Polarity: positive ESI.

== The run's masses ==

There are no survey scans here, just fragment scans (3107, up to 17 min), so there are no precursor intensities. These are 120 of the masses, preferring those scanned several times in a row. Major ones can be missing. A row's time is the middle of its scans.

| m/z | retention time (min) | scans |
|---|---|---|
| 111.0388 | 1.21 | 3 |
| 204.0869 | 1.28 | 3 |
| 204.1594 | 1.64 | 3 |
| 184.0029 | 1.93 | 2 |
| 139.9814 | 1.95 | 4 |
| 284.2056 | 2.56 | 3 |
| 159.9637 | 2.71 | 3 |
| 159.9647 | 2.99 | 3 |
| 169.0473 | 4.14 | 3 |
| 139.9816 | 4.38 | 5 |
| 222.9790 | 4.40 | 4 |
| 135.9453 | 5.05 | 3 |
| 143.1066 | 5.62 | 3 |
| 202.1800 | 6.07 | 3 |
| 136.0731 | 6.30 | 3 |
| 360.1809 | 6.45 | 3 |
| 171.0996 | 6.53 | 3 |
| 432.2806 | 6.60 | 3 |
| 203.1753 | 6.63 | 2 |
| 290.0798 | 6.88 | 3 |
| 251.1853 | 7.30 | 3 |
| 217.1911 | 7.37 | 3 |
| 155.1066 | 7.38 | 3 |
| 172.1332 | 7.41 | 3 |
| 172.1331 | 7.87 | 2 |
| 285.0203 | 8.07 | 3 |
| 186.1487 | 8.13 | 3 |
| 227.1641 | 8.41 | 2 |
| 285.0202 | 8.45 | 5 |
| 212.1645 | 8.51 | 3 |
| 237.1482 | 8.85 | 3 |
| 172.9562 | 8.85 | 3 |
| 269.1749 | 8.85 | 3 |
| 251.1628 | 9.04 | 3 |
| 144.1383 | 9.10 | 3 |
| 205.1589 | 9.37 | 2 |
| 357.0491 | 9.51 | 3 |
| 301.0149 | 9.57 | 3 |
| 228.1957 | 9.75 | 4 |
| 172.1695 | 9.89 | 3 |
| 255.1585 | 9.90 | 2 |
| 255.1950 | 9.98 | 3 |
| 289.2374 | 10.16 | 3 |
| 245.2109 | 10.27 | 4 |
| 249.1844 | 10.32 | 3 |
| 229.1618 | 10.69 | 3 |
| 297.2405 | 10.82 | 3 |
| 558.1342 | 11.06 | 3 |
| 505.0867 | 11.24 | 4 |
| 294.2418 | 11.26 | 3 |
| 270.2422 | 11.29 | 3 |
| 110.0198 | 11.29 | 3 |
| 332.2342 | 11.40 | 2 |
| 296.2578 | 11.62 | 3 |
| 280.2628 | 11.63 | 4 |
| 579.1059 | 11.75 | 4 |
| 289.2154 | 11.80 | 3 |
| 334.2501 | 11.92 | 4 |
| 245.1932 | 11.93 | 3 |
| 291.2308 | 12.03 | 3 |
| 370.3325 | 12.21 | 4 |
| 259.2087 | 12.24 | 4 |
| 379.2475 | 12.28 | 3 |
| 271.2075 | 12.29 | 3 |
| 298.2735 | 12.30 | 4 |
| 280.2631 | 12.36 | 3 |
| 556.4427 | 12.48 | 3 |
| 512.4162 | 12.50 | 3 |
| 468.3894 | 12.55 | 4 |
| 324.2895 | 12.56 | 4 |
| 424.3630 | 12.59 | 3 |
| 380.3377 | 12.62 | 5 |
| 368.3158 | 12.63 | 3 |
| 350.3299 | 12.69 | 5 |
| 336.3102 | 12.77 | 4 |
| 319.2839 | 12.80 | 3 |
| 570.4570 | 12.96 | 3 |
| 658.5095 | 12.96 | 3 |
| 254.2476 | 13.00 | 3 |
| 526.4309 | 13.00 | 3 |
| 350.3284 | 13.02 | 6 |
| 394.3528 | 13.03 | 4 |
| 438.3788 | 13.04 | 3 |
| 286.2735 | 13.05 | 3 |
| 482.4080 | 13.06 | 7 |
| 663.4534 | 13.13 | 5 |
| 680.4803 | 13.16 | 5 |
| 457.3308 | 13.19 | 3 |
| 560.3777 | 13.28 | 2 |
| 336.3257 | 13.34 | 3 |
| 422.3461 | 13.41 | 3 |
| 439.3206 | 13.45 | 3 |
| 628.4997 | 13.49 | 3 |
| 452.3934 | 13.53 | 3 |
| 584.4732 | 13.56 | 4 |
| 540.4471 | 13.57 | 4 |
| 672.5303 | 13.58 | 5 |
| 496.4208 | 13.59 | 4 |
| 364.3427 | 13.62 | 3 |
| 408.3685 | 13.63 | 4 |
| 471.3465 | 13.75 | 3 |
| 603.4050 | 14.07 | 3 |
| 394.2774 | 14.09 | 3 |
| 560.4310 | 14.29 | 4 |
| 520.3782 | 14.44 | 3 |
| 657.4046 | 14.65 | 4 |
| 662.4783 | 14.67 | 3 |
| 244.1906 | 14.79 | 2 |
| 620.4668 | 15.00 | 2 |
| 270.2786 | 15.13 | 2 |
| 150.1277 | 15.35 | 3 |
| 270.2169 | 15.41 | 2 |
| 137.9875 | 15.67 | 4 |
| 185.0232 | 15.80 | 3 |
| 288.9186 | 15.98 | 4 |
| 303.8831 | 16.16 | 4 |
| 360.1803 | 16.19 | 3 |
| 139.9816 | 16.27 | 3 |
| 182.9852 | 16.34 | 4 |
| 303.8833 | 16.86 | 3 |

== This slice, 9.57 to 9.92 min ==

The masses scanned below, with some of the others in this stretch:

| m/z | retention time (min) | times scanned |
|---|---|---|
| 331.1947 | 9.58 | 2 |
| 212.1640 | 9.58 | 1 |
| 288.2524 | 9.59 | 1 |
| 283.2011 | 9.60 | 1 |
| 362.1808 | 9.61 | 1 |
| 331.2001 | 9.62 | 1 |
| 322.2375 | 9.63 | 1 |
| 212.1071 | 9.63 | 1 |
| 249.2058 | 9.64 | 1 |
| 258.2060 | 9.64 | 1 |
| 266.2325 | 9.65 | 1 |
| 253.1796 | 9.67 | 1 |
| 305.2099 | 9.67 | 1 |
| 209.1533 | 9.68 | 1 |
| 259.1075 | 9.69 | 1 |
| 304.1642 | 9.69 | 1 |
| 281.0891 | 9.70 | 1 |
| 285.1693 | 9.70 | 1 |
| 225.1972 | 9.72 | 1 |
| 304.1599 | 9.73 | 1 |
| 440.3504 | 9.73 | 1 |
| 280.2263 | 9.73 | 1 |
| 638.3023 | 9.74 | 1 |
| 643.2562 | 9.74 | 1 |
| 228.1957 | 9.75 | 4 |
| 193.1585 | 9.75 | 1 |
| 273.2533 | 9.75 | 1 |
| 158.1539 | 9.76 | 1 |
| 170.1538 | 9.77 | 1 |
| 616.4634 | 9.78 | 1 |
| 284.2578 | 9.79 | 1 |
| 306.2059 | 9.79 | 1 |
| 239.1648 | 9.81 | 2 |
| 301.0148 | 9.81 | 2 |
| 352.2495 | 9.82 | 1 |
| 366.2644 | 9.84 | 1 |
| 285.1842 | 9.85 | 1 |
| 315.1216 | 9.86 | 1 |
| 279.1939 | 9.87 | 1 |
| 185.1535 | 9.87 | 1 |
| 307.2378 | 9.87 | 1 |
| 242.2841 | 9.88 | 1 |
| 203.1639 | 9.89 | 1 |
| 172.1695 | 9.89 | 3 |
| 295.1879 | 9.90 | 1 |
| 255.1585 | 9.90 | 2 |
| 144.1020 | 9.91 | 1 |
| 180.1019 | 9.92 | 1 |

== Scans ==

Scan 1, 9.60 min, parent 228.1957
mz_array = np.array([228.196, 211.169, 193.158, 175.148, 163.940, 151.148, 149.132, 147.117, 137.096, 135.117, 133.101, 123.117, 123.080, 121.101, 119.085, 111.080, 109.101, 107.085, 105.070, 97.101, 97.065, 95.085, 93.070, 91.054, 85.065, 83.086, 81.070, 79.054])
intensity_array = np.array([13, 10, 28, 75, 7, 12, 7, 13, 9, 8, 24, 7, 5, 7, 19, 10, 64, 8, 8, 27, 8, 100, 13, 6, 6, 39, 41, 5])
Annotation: The ion is C13H26NO2+. Class: Fatty Acyls.

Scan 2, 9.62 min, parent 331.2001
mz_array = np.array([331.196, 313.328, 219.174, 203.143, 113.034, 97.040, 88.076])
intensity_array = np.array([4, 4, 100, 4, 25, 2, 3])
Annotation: Small ions: 113.034 C4H5N2O2+. Formula candidates: C19H27N2O3+, score 0.29. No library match.

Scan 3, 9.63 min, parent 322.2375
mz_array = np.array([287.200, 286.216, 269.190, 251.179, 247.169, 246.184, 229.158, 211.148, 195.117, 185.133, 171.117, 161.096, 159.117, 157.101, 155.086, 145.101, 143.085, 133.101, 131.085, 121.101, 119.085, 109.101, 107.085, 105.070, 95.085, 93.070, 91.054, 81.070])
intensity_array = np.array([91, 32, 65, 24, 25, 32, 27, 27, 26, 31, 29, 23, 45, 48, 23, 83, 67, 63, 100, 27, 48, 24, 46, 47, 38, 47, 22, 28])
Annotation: The ion is C19H32NO3+.

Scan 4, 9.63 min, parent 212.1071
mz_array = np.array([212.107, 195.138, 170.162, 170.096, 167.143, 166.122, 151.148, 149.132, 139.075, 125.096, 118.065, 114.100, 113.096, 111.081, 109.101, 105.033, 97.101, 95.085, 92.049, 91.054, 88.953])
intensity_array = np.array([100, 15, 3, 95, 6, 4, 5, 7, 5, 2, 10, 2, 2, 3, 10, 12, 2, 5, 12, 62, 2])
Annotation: Likely formula C14H13NO ([M+H]+, ion C14H14NO+).
Ranked candidates for C14H13NO [M+H]+: 47% CC(=O)Nc1ccc(-c2ccccc2)cc1; 14% 4-phenyl-3-pyrrol-1-ylbut-3-en-2-one, CC(=O)C(=Cc1ccccc1)n1cccc1; 5% CC(=O)N=C1C=CC(c2ccccc2)=CC1; 34% none of these

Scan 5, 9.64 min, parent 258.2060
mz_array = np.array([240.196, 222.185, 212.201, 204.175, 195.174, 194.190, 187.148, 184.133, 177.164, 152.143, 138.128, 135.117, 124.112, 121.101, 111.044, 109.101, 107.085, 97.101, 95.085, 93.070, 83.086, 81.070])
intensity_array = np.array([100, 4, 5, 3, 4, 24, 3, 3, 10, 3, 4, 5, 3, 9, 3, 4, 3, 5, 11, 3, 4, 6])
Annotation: Likely formula C14H27NO3 ([M+H]+, ion C14H28NO3+). Class: Fatty Acyls.
Ranked candidates for C14H27NO3 [M+H]+: 12% 14-amino-14-oxotetradecanoic acid, NC(=O)CCCCCCCCCCCCC(=O)O (in silico); 6% 14-amino-7-oxotetradecanoic acid, NCCCCCCCC(=O)CCCCCC(=O)O; 82% none of these

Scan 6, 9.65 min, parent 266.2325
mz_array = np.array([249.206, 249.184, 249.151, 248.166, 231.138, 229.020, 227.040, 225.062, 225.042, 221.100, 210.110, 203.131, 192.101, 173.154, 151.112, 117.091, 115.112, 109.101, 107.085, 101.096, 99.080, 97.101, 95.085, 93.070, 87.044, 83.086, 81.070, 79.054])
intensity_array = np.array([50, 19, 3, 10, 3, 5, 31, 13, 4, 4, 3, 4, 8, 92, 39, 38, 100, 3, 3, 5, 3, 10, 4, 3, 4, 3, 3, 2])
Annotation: Precursor loses NH3 to 249.206. [M+NH4]+ of C13H28O4; best candidate, uncertain: Tri(propylene glycol) butyl ether, CCCCOCC(C)OCC(C)OCC(C)O. Class: Organooxygen compounds.
Ranked candidates for C13H28O4 [M+NH4]+: 67% Tri(propylene glycol) butyl ether, CCCCOCC(C)OCC(C)OCC(C)O; 8% 3-[3-(3-butoxypropoxy)propoxy]propan-1-ol, CCCCOCCCOCCCOCCCO; 25% none of these

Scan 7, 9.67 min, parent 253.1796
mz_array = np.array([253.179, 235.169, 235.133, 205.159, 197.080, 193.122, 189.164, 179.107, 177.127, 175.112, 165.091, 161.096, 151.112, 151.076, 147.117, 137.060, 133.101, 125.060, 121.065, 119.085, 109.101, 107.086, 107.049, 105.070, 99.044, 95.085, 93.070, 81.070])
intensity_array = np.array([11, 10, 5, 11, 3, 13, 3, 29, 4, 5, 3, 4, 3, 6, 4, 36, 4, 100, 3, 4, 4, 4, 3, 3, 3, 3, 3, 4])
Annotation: Assigned ions: 179.107 C11H15O2+, 137.060 C8H9O2+, 125.060 C7H9O2+. The ion is C15H25O3+.

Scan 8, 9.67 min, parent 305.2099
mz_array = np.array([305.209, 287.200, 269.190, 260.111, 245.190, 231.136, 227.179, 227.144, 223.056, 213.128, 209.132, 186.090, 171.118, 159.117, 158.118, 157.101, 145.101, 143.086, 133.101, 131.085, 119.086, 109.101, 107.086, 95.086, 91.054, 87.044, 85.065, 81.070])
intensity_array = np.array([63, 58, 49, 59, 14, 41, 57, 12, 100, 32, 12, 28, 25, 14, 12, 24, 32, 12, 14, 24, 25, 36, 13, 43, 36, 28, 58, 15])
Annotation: Precursor loses H2O to 287.200. Fragments: 287.200 C19H27O2+, 227.179 C17H23+, 85.065 C5H9O+. Tentative composition C19H29O3+.

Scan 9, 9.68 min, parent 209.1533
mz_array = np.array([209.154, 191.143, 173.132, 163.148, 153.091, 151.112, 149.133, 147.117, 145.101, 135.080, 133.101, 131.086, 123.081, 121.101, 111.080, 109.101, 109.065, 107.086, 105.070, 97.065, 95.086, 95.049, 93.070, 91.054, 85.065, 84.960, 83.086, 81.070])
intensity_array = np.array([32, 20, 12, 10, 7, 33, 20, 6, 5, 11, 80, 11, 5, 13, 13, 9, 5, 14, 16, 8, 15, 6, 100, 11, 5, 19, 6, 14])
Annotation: The ion is C13H21O2+.

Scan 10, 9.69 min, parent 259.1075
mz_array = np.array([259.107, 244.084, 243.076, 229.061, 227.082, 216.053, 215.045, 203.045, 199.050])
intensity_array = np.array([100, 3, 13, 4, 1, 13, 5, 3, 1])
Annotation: Tentative composition C14H15N2O3+.

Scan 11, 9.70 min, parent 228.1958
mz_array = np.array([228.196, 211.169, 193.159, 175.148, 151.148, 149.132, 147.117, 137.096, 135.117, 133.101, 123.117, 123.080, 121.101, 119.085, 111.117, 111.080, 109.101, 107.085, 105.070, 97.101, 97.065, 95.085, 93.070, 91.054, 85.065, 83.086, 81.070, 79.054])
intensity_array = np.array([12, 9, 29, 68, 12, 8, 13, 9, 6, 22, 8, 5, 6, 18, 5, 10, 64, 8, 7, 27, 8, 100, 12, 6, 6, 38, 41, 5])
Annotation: Peaks explained: 175.148 C13H19+, 109.101 C8H13+, 95.085 C7H11+. The ion is C13H26NO2+. Class: Fatty Acyls.

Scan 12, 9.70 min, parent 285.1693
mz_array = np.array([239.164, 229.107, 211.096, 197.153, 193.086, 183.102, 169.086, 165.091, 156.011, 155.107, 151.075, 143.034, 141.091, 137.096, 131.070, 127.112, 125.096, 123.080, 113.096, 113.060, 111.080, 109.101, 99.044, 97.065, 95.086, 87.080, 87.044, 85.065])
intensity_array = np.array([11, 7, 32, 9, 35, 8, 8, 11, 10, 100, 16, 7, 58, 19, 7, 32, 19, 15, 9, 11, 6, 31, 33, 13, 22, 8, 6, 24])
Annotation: The ion is C15H25O5+.

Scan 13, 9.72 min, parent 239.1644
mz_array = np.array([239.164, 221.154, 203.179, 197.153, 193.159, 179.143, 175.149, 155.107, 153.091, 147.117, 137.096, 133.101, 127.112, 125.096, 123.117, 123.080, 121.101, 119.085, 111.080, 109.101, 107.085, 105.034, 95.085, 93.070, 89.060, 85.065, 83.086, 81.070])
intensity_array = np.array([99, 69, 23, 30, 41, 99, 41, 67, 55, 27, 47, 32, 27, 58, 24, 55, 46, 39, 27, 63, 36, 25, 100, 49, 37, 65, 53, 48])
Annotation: Fragments: 221.154 C14H21O2+, 179.143 C12H19O+, 155.107 C9H15O2+, 109.101 C8H13+, 95.085 C7H11+, 85.065 C5H9O+. The ion is C14H23O3+.

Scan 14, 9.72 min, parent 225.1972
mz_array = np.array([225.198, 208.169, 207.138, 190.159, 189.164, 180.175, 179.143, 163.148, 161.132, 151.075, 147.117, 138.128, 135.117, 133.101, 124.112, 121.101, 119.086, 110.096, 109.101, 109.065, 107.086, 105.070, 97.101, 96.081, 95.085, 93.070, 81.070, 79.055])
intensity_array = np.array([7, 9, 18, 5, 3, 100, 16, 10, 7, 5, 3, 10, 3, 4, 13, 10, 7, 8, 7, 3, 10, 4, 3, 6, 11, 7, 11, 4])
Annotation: The ion is C13H25N2O+.

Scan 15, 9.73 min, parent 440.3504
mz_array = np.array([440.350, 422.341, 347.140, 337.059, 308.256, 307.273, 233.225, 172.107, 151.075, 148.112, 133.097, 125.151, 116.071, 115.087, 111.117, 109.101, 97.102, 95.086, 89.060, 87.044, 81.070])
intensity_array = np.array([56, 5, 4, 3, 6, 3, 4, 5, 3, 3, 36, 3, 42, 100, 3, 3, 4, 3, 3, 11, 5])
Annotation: Peaks explained: 133.097 C5H13N2O2+, 116.071 C5H10NO2+, 115.087 C5H11N2O+, 87.044 C4H7O2+. Likely formula C24H45N3O4 ([M+H]+, ion C24H46N3O4+). Class: Carboxylic acids and derivatives.
Ranked candidates for C24H45N3O4 [M+H]+: 14% CCCCCCC=CCCCCCCCCC(=O)NCC(=O)NC(CCCN)C(=O)O (in silico); 86% none of these

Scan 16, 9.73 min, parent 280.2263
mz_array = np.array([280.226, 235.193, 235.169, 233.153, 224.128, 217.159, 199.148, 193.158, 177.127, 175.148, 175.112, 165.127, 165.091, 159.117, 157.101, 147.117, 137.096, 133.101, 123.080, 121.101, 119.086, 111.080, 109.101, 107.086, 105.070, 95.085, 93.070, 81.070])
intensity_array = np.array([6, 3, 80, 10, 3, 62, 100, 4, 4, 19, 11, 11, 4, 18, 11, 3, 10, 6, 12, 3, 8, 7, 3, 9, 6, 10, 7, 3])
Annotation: The ion is C17H30NO2+.

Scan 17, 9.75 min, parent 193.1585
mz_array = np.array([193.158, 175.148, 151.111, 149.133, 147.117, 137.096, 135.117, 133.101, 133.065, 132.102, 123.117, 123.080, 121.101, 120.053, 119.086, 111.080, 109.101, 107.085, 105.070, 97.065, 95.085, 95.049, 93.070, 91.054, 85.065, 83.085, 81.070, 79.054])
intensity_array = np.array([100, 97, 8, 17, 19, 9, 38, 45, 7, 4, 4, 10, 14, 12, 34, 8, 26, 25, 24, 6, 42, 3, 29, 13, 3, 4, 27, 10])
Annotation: Peaks explained: 175.148 C13H19+, 135.117 C10H15+, 133.101 C10H13+, 95.085 C7H11+. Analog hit: 12-Hydroxy lauric acid | O=C(O)CCCCCCCCCCCO | [M+H-2H2O]+ | delta +12.0000 | +C. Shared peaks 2, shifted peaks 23. That gives C13H21O+. The scaffold is a hypothesis.

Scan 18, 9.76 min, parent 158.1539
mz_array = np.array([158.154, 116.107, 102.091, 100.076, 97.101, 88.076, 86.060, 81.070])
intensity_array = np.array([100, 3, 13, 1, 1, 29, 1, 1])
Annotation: Fragment formulas: 116.107 C6H14NO+, 102.091 C5H12NO+, 88.076 C4H10NO+. Likely formula C9H19NO ([M+H]+, ion C9H20NO+).

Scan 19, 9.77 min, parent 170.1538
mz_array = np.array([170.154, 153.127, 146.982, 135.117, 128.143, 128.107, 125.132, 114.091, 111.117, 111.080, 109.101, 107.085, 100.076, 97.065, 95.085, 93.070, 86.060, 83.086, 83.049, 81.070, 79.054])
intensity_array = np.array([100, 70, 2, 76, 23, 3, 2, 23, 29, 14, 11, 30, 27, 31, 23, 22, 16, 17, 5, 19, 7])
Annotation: The ion is C10H20NO+.

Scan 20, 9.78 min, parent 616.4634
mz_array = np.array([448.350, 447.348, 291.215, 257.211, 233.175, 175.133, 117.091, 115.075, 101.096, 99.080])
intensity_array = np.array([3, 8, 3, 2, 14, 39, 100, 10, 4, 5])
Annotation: Fragment formulas: 233.175 C12H25O4+, 175.133 C9H19O3+, 117.091 C6H13O2+, 115.075 C6H11O2+. PPG (10), CC(O)COC(C)COC(C)COC(C)COC(C)COC(C)COC(C)COC(C)COC(C)COC(C)CO or a close isomer (C30H62O11, [M+NH4]+). Class: Organooxygen compounds.
Ranked candidates for C30H62O11 [M+NH4]+: 48% PPG (10), CC(O)COC(C)COC(C)COC(C)COC(C)COC(C)COC(C)COC(C)COC(C)COC(C)CO; 10% CC(O)COC(C)COC(C)COC(C)COC(C)COCC(C)OCC(C)OCC(C)OCC(C)OCC(C)O; 42% none of these

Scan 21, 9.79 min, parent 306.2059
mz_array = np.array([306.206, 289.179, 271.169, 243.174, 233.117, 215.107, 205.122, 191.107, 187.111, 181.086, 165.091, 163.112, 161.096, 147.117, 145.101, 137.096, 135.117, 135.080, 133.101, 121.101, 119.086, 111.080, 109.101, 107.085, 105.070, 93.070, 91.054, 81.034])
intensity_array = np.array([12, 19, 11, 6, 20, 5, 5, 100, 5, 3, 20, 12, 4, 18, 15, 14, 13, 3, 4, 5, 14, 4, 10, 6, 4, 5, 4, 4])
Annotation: The ion is C18H28NO3+.

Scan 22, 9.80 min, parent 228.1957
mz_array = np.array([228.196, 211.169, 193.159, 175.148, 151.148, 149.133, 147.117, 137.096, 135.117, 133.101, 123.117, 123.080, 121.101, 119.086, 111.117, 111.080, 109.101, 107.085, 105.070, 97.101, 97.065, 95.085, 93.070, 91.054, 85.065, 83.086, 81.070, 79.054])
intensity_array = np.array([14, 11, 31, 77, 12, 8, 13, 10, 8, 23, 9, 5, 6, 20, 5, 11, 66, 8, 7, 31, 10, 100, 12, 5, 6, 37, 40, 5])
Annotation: The ion is C13H26NO2+. Class: Fatty Acyls.

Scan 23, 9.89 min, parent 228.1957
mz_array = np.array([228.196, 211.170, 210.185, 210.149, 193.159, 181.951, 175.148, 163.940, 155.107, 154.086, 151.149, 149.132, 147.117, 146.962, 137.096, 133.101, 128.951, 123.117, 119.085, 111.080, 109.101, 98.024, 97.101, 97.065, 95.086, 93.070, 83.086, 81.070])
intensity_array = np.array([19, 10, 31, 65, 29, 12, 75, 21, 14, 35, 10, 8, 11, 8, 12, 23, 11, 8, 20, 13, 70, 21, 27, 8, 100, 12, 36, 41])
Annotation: The ion is C13H26NO2+. Class: Fatty Acyls.

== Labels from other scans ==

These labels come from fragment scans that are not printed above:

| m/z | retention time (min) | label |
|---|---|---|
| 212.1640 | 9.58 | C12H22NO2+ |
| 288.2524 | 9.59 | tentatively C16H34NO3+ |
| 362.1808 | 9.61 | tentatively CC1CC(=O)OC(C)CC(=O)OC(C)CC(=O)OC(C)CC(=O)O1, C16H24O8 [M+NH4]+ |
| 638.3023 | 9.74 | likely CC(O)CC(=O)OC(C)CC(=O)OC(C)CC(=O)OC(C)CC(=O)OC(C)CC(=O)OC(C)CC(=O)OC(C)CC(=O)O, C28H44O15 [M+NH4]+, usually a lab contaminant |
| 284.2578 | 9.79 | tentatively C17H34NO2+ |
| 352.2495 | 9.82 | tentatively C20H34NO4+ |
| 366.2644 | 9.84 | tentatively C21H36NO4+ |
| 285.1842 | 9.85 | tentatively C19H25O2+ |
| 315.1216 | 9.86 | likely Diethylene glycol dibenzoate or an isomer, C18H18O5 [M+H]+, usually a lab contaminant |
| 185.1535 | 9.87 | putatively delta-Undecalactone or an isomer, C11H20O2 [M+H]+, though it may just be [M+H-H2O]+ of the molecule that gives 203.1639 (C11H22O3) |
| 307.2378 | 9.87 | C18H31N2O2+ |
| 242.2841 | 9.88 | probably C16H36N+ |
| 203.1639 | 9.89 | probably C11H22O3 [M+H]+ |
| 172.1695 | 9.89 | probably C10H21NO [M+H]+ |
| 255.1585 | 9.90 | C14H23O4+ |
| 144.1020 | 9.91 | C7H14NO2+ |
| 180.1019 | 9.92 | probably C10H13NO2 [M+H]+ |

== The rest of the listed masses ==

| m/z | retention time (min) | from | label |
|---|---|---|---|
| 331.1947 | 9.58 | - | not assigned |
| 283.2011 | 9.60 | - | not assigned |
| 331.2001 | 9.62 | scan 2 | not assigned |
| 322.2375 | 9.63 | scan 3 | C19H32NO3+ |
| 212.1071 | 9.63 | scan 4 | probably C14H13NO [M+H]+ |
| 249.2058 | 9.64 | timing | probably [M+H]+ of the molecule that gives 266.2325 (tentatively Tri(propylene glycol) butyl ether), usually a lab contaminant |
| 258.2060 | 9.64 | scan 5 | probably C14H27NO3 [M+H]+ |
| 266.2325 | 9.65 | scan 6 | tentatively Tri(propylene glycol) butyl ether, C13H28O4 [M+NH4]+, usually a lab contaminant |
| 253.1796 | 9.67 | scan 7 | C15H25O3+ |
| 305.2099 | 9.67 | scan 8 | tentatively C19H29O3+ |
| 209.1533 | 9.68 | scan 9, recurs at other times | C13H21O2+ (perhaps background, or a peak's tail) |
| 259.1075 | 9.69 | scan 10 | tentatively C14H15N2O3+ |
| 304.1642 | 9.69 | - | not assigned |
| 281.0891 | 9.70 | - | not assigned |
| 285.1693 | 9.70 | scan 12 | C15H25O5+ |
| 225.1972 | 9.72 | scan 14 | C13H25N2O+ |
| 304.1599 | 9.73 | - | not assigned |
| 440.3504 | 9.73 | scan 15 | probably C24H45N3O4 [M+H]+ |
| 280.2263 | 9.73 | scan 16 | C17H30NO2+ |
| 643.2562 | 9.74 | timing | probably [M+Na]+ of the molecule that gives 638.3023 (C28H44O15), usually a lab contaminant |
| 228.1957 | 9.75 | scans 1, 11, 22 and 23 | C13H26NO2+ |
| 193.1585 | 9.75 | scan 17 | C13H21O+ |
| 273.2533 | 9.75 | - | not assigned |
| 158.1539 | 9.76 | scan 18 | probably C9H19NO [M+H]+ |
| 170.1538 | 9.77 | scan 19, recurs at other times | C10H20NO+ (perhaps background, or a peak's tail) |
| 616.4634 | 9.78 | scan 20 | PPG (10) or an isomer, C30H62O11 [M+NH4]+, usually a lab contaminant |
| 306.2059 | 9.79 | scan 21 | C18H28NO3+ |
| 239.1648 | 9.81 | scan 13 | C14H23O3+ |
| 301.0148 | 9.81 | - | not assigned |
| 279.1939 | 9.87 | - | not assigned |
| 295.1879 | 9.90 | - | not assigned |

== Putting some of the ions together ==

- At 9.65 min, 2 masses probably come from one molecule, tentatively Tri(propylene glycol) butyl ether (C13H28O4), usually a lab contaminant: 266.2325 [M+NH4]+ and 249.2058 [M+H]+.
- At 9.74 min, 2 masses probably come from one molecule, likely CC(O)CC(=O)OC(C)CC(=O)OC(C)CC(=O)OC(C)CC(=O)OC(C)CC(=O)OC(C)CC(=O)OC(C)CC(=O)O (C28H44O15), usually a lab contaminant: 638.3023 [M+NH4]+ and 643.2562 [M+Na]+.